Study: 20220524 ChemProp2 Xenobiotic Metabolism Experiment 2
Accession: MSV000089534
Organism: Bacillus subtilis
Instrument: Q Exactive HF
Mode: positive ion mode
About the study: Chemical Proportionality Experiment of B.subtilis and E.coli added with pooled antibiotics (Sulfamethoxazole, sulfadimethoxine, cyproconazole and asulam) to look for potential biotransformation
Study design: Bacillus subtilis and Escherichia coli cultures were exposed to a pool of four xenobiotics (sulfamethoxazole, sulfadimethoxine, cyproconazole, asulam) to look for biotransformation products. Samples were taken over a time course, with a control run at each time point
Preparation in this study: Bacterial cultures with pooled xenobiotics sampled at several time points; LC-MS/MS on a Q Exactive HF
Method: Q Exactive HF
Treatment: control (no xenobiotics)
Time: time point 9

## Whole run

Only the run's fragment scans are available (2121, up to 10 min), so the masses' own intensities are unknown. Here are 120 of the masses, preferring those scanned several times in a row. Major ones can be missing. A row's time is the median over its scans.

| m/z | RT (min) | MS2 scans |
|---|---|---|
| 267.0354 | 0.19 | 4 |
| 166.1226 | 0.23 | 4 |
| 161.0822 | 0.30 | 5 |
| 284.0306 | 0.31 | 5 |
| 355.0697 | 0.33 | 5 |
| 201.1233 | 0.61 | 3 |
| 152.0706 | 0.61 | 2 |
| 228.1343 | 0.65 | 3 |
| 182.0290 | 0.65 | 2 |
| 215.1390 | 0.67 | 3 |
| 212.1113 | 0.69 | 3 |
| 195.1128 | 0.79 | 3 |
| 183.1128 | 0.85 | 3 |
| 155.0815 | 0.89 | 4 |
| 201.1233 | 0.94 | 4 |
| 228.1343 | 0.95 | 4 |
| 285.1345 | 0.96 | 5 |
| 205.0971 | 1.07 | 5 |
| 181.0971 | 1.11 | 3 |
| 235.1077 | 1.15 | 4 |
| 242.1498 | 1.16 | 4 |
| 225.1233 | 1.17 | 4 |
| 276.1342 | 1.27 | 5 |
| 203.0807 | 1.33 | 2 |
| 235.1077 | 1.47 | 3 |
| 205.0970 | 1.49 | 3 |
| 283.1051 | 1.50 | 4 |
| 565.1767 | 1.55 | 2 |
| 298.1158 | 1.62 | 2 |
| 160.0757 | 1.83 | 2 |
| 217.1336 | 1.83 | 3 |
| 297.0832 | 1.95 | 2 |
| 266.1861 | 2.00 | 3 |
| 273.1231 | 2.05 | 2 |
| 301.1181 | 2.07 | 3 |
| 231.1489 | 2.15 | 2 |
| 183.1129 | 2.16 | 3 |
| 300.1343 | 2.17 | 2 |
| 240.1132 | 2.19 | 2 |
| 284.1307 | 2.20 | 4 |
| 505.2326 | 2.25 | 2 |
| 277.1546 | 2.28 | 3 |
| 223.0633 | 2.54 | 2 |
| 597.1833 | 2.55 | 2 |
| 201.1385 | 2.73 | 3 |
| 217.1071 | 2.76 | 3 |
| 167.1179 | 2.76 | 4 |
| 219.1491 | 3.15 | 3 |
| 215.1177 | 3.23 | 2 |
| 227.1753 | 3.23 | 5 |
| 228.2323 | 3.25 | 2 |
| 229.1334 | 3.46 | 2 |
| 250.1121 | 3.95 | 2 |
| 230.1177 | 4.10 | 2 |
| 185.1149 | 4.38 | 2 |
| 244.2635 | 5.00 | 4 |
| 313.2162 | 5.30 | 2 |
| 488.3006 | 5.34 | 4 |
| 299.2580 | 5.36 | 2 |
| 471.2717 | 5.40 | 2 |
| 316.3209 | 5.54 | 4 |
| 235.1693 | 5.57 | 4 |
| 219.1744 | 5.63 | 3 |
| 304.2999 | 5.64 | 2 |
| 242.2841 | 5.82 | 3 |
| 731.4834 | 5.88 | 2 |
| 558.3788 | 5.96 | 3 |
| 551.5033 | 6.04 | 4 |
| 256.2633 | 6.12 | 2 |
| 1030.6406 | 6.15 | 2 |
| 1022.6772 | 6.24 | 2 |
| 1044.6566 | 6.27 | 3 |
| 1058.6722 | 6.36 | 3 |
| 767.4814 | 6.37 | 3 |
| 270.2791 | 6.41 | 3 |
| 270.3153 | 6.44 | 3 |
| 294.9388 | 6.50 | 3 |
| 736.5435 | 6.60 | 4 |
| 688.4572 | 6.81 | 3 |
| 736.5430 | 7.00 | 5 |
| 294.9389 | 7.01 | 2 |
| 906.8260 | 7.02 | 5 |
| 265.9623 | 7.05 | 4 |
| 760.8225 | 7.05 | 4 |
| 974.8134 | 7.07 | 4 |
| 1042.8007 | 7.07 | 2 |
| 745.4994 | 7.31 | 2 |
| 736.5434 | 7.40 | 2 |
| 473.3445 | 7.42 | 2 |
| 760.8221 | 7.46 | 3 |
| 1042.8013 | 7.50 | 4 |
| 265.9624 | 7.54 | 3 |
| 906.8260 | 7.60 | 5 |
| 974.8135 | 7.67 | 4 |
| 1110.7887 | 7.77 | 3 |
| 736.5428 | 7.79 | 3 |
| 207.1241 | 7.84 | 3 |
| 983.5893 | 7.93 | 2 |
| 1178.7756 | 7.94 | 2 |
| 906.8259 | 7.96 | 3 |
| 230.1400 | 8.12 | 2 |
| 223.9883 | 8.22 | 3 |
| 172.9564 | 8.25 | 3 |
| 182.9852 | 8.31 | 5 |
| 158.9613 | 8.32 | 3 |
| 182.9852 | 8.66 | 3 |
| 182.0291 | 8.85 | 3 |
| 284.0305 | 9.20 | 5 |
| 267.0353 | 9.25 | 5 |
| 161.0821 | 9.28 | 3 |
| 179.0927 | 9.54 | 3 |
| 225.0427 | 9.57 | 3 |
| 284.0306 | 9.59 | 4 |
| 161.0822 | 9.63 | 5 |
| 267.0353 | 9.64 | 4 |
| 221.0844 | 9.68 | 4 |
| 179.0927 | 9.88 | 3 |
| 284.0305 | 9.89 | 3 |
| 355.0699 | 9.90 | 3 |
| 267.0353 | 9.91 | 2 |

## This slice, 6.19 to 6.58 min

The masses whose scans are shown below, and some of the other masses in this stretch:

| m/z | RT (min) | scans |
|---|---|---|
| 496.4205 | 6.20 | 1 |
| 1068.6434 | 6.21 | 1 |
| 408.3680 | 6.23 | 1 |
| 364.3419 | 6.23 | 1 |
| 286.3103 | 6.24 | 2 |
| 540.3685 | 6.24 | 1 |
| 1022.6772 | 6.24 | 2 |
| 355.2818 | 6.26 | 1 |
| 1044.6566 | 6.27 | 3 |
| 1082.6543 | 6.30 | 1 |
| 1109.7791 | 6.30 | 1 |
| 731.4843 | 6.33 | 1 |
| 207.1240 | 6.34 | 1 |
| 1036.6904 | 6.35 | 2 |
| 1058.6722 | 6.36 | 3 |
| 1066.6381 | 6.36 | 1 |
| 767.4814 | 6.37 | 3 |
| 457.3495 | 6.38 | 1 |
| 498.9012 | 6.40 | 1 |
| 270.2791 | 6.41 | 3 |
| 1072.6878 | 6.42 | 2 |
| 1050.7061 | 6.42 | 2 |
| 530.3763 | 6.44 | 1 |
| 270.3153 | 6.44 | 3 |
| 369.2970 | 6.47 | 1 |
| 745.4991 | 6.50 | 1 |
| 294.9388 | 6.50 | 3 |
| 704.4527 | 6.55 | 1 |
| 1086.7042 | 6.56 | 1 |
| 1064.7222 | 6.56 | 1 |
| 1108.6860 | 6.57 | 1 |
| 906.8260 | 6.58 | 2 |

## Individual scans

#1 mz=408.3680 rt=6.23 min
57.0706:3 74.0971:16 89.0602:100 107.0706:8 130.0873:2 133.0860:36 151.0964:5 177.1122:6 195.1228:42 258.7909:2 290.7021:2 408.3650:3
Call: [M+NH4]+ of C22H46O5; a weak lead is 2-[2-[2-(2-tetradecoxyethoxy)ethoxy]ethoxy]ethanol, CCCCCCCCCCCCCCOCCOCCOCCOCCO or something close to it.
Peak formulas, by exact mass:
107.0706 C4H11O3+
151.0964 C6H15O4+
195.1228 C8H19O5+
408.3650 C22H50NO5+ precursor

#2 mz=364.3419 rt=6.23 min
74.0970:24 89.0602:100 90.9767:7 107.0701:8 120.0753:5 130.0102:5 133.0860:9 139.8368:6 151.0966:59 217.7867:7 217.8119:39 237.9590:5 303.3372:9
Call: Ion formula probably C20H46NO4+.
Peak formulas, by exact mass:
107.0701 C4H11O3+
151.0966 C6H15O4+

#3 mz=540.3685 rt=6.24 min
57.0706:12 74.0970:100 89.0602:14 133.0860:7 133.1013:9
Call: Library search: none. Tentative formulas, best first: C33H50NO5+, score 0.89. If right, neutral C33H49NO5, [M+H]+. If C33H50NO5+: fragment formulas: 133.1013 C10H13+, 74.0970 C4H12N+, 57.0706 C4H9+.

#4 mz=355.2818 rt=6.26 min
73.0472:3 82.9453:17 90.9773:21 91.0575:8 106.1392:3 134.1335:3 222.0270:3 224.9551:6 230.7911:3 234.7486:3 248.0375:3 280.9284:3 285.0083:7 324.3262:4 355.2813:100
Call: Ion formula C19H40NaO4+; adduct and structure open. Another ion of the same compound would help confirm this.

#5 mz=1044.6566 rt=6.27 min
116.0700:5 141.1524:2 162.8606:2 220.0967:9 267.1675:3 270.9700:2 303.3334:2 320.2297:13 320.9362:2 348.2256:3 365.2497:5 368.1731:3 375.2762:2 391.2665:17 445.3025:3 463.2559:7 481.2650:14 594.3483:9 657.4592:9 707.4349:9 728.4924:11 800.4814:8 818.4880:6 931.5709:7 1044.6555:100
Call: Tentative: Surfactin B (C52H91N7O13, [M+Na]+), CC(C)CCCCCCCCC1CC(=O)NC(CCC(=O)O)C(=O)NC(CC(C)C)C(=O)NC(CC(C)C)C(=O)NC(C(C)C)C(=O)NC(CC(=O)O)C(=O)NC(CC(C)C)C(=O)NC(CC(C)C)C(=O)O1, or a close isomer. Chain isomers are possible.
Peak formulas, by exact mass:
320.2297 C13H30N5O4+
375.2762 C21H35N4O2+
391.2665 C16H35N6O5+
445.3025 C21H41N4O6+
931.5709 C46H80N6NaO12+ loss of C6H11NO
1044.6555 C52H91N7NaO13+ precursor

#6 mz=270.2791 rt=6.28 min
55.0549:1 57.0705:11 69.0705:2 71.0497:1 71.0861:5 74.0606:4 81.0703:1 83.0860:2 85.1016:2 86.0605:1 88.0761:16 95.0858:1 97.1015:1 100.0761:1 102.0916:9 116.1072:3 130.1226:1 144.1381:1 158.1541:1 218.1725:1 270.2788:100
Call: [M+H]+ of C17H35NO; a weak lead is Heptadecanamide, CCCCCCCCCCCCCCCCC(N)=O or something close to it. Class: Fatty Acyls.
Peak formulas, by exact mass:
55.0549 C4H7+
57.0705 C4H9+
69.0705 C5H9+
71.0497 C4H7O+ loss of C13H29N
71.0861 C5H11+ loss of C12H25NO
74.0606 C3H8NO+ loss of C14H28
81.0703 C6H9+
83.0860 C6H11+ loss of C11H25NO
85.1016 C6H13+ loss of C11H23NO
86.0605 C4H8NO+ loss of C13H28
88.0761 C4H10NO+ loss of C13H26
95.0858 C7H11+
97.1015 C7H13+ loss of C10H23NO
100.0761 C5H10NO+ loss of C12H26
102.0916 C5H12NO+ loss of C12H24
116.1072 C6H14NO+ loss of C11H22
130.1226 C7H16NO+ loss of C10H20
270.2788 C17H36NO+ precursor

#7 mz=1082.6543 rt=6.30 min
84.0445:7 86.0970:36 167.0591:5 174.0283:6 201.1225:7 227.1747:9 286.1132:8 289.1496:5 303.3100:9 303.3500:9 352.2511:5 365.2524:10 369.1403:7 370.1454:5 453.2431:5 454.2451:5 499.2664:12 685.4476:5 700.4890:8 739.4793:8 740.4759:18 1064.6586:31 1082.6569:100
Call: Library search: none. No confident formula. Low-mass fragments fit 86.0970 C5H12N+, 84.0445 C4H6NO+.

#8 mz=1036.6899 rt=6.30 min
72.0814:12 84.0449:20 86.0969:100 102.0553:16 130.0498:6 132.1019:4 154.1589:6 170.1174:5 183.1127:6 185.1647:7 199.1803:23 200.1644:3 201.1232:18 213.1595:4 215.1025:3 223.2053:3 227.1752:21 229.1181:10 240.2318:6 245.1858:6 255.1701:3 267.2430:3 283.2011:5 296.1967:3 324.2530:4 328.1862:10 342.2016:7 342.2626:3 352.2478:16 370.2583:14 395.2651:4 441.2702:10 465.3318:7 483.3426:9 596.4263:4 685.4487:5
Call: Likely formula C53H93N7O13 ([M+H]+, ion C53H94N7O13+).
Peak formulas, by exact mass:
72.0814 C4H10N+
84.0449 C4H6NO+
86.0969 C5H12N+
102.0553 C4H8NO2+
130.0498 C5H8NO3+
132.1019 C6H14NO2+
154.1589 C10H20N+
170.1174 C9H16NO2+
183.1127 C9H15N2O2+
185.1647 C10H21N2O+
199.1803 C11H23N2O+
201.1232 C9H17N2O3+
227.1752 C12H23N2O2+
229.1181 C10H17N2O4+
240.2318 C15H30NO+
245.1858 C12H25N2O3+
283.2011 C15H27N2O3+
328.1862 C15H26N3O5+
352.2478 C20H34NO4+
483.3426 C26H47N2O6+

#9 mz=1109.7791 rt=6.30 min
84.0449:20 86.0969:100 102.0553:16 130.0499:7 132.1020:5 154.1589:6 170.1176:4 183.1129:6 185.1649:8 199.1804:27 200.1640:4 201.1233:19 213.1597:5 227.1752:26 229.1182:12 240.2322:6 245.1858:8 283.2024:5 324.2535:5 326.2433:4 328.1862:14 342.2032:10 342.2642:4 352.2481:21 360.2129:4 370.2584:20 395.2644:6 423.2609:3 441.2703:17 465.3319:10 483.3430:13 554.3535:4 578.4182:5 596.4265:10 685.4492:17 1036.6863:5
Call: Likely formula C57H101N7O13 ([M+NH4]+, ion C57H105N8O13+). Class: Peptidomimetics.
Peak formulas, by exact mass:
84.0449 C4H6NO+
86.0969 C5H12N+
102.0553 C4H8NO2+
130.0499 C5H8NO3+
132.1020 C6H14NO2+
154.1589 C10H20N+
170.1176 C9H16NO2+
183.1129 C9H15N2O2+
185.1649 C10H21N2O+
199.1804 C11H23N2O+
201.1233 C9H17N2O3+
213.1597 C11H21N2O2+
227.1752 C12H23N2O2+
229.1182 C10H17N2O4+
240.2322 C15H30NO+
245.1858 C12H25N2O3+
283.2024 C15H27N2O3+
324.2535 C19H34NO3+
328.1862 C15H26N3O5+
342.2642 C19H36NO4+
352.2481 C20H34NO4+
370.2584 C20H36NO5+
395.2644 C19H39O8+
465.3319 C26H45N2O5+
483.3430 C26H47N2O6+

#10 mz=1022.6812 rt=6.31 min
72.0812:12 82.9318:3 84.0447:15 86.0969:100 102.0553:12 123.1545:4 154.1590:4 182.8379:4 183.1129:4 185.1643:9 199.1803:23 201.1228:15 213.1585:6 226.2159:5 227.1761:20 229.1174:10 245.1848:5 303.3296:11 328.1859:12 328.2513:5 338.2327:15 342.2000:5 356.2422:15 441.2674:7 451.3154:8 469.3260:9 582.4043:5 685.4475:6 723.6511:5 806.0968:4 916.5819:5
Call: Appears at about the same time as scan 5, and the two masses fit one molecule, C52H91N7O13, as [M+Na]+ there and [M+H]+ here. Without that clue: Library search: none. No confident formula. Low-mass fragments fit 102.0553 C4H8NO2+, 86.0969 C5H12N+, 84.0447 C4H6NO+, 72.0812 C4H10N+.

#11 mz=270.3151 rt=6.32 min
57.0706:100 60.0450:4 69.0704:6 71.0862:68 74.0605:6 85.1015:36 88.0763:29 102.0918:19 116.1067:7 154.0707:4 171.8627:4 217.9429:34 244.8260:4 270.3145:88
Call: Ion formula C18H40N+; adduct and structure open. Class: Organonitrogen compounds. This scan alone may not settle the call.
Peak formulas, by exact mass:
57.0706 C4H9+
69.0704 C5H9+
71.0862 C5H11+ loss of C13H29N
85.1015 C6H13+ loss of C12H27N
270.3145 C18H40N+ precursor

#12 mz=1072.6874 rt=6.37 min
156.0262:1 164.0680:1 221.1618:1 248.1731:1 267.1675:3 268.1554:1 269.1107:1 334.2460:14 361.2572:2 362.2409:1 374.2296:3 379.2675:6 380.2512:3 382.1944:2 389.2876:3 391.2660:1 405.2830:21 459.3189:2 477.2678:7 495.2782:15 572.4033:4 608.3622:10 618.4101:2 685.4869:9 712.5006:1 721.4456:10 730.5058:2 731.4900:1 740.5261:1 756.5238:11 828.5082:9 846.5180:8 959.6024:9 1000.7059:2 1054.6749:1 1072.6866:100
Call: [M+Na]+ of C54H95N7O13; a weak lead is CC(C)CCCCCCCCCCC1CC(O)=NC(CCC(=O)O)C(O)=NC(CC(C)C)C(O)=NC(CC(C)C)C(O)=NC(CC(C)C)C(O)=NC(CC(=O)O)C(O)=NC(CC(C)C)C(O)=NC(C(C)C)C(=O)O1 or something close to it.
Peak formulas, by exact mass:
269.1107 C10H18N2NaO5+
380.2512 C15H34N5O6+
389.2876 C17H37N6O4+
391.2660 C16H35N6O5+
959.6024 C48H84N6NaO12+ loss of C6H11NO
1072.6866 C54H95N7NaO13+ precursor

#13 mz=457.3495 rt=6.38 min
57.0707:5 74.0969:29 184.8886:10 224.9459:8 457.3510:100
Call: Ion formula C24H50NaO6+; adduct and structure open. Another ion of the same compound would help confirm this.

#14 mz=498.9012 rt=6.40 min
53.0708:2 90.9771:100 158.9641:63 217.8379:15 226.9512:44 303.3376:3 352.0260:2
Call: Likely salt cluster ion.

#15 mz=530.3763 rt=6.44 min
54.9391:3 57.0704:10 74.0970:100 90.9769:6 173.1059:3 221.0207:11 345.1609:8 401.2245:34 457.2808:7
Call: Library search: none. No confident formula. Low-mass fragments fit 74.0970 C4H12N+, 57.0704 C4H9+.

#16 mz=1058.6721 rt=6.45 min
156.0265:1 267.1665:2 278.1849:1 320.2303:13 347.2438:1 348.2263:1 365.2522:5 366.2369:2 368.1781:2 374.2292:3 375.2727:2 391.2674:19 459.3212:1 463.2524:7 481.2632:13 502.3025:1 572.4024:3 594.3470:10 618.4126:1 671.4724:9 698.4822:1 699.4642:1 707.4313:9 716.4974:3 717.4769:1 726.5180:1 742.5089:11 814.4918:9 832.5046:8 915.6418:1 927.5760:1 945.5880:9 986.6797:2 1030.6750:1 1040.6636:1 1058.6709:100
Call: Elutes with scan 8, and the two masses fit one molecule, C53H93N7O13, as [M+H]+ there and [M+Na]+ here. The ion is then C53H93N7NaO13+.
Peak formulas, by exact mass:
267.1665 C9H23N4O5+
348.2263 C17H31N3NaO3+
366.2369 C17H33N3NaO4+
368.1781 C12H26N5O8+
927.5760 C47H80N6NaO11+ loss of C6H13NO2
945.5880 C47H82N6NaO12+ loss of C6H11NO
986.6797 C52H93N5NaO11+ loss of CN2O2
1058.6709 C53H93N7NaO13+ precursor

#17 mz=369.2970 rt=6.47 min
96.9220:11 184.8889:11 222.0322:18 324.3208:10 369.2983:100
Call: Ion formula C20H42NaO4+; adduct and structure open. Another ion of the same compound would help confirm this.

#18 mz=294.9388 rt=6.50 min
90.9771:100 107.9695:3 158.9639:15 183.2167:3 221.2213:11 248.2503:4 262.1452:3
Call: Likely salt cluster ion.

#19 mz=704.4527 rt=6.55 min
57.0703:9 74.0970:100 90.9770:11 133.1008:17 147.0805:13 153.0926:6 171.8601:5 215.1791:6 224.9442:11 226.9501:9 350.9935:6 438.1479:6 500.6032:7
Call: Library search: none. No confident formula. Low-mass fragments fit 74.0970 C4H12N+, 57.0703 C4H9+.

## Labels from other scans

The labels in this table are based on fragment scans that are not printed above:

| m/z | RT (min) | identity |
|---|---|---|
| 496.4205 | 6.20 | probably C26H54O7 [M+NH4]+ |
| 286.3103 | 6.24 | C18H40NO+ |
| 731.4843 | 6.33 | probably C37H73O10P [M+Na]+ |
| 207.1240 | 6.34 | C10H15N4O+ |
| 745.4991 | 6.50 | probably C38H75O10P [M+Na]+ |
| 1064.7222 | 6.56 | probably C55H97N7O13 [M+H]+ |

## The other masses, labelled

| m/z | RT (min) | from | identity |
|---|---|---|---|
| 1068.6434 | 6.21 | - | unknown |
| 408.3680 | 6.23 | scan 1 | tentatively 2-[2-[2-(2-tetradecoxyethoxy)ethoxy]ethoxy]ethanol or an isomer, C22H46O5 [M+NH4]+, usually a lab contaminant |
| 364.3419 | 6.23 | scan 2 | tentatively C20H46NO4+ |
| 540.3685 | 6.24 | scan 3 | unknown |
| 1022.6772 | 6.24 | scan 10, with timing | probably [M+H]+ of the molecule that gives 1044.6566 (tentatively Surfactin B or an isomer) |
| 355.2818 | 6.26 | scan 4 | probably C19H40NaO4+ |
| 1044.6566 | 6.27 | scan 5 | tentatively Surfactin B or an isomer, C52H91N7O13 [M+Na]+ |
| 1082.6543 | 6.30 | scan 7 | unknown |
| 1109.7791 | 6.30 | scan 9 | probably C57H101N7O13 [M+NH4]+ |
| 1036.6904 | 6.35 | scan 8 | probably C53H93N7O13 [M+H]+ |
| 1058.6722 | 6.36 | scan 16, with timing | probably [M+Na]+ of the molecule that gives 1036.6904 (C53H93N7O13) |
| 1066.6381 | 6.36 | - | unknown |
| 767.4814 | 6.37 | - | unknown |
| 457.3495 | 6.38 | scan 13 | probably C24H50NaO6+ |
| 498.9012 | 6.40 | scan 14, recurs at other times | probably a salt cluster ion (perhaps background, or a peak's tail) |
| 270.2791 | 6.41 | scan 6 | tentatively Heptadecanamide or an isomer, C17H35NO [M+H]+, usually a lab contaminant |
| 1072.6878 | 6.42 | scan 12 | tentatively CC(C)CCCCCCCCCCC1CC(O)=NC(CCC(=O)O)C(O)=NC(CC(C)C)C(O)=NC(CC(C)C)C(O)=NC(CC(C)C)C(O)=NC(CC(=O)O)C(O)=NC(CC(C)C)C(O)=NC(C(C)C)C(=O)O1 or an isomer, C54H95N7O13 [M+Na]+ |
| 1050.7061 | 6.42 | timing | probably [M+H]+ of the molecule that gives 1072.6878 (C54H95N7O13) |
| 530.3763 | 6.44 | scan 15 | unknown |
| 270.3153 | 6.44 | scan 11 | probably C18H40N+ |
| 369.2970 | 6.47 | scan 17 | probably C20H42NaO4+ |
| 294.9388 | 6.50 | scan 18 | probably a salt cluster ion |
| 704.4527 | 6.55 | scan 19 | unknown |
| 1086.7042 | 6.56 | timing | probably [M+Na]+ of the molecule that gives 1064.7222 (C55H97N7O13) |
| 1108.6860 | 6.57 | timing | probably [M+2Na-H]+ of the molecule that gives 1064.7222 (C55H97N7O13) |
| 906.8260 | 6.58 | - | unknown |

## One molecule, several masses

- At 6.27 min, 2 masses probably come from one molecule, tentatively Surfactin B or an isomer (C52H91N7O13): 1044.6566 [M+Na]+ and 1022.6772 [M+H]+.
- At 6.35 min, 2 masses probably come from one molecule, C53H93N7O13: 1036.6904 [M+H]+ and 1058.6722 [M+Na]+.
- At 6.42 min, 2 masses probably come from one molecule, tentatively CC(C)CCCCCCCCCCC1CC(O)=NC(CCC(=O)O)C(O)=NC(CC(C)C)C(O)=NC(CC(C)C)C(O)=NC(CC(C)C)C(O)=NC(CC(=O)O)C(O)=NC(CC(C)C)C(O)=NC(C(C)C)C(=O)O1 or an isomer (C54H95N7O13): 1072.6878 [M+Na]+ and 1050.7061 [M+H]+.
- At 6.56 min, 3 masses probably come from one molecule, C55H97N7O13: 1064.7222 [M+H]+, 1086.7042 [M+Na]+ and 1108.6860 [M+2Na-H]+.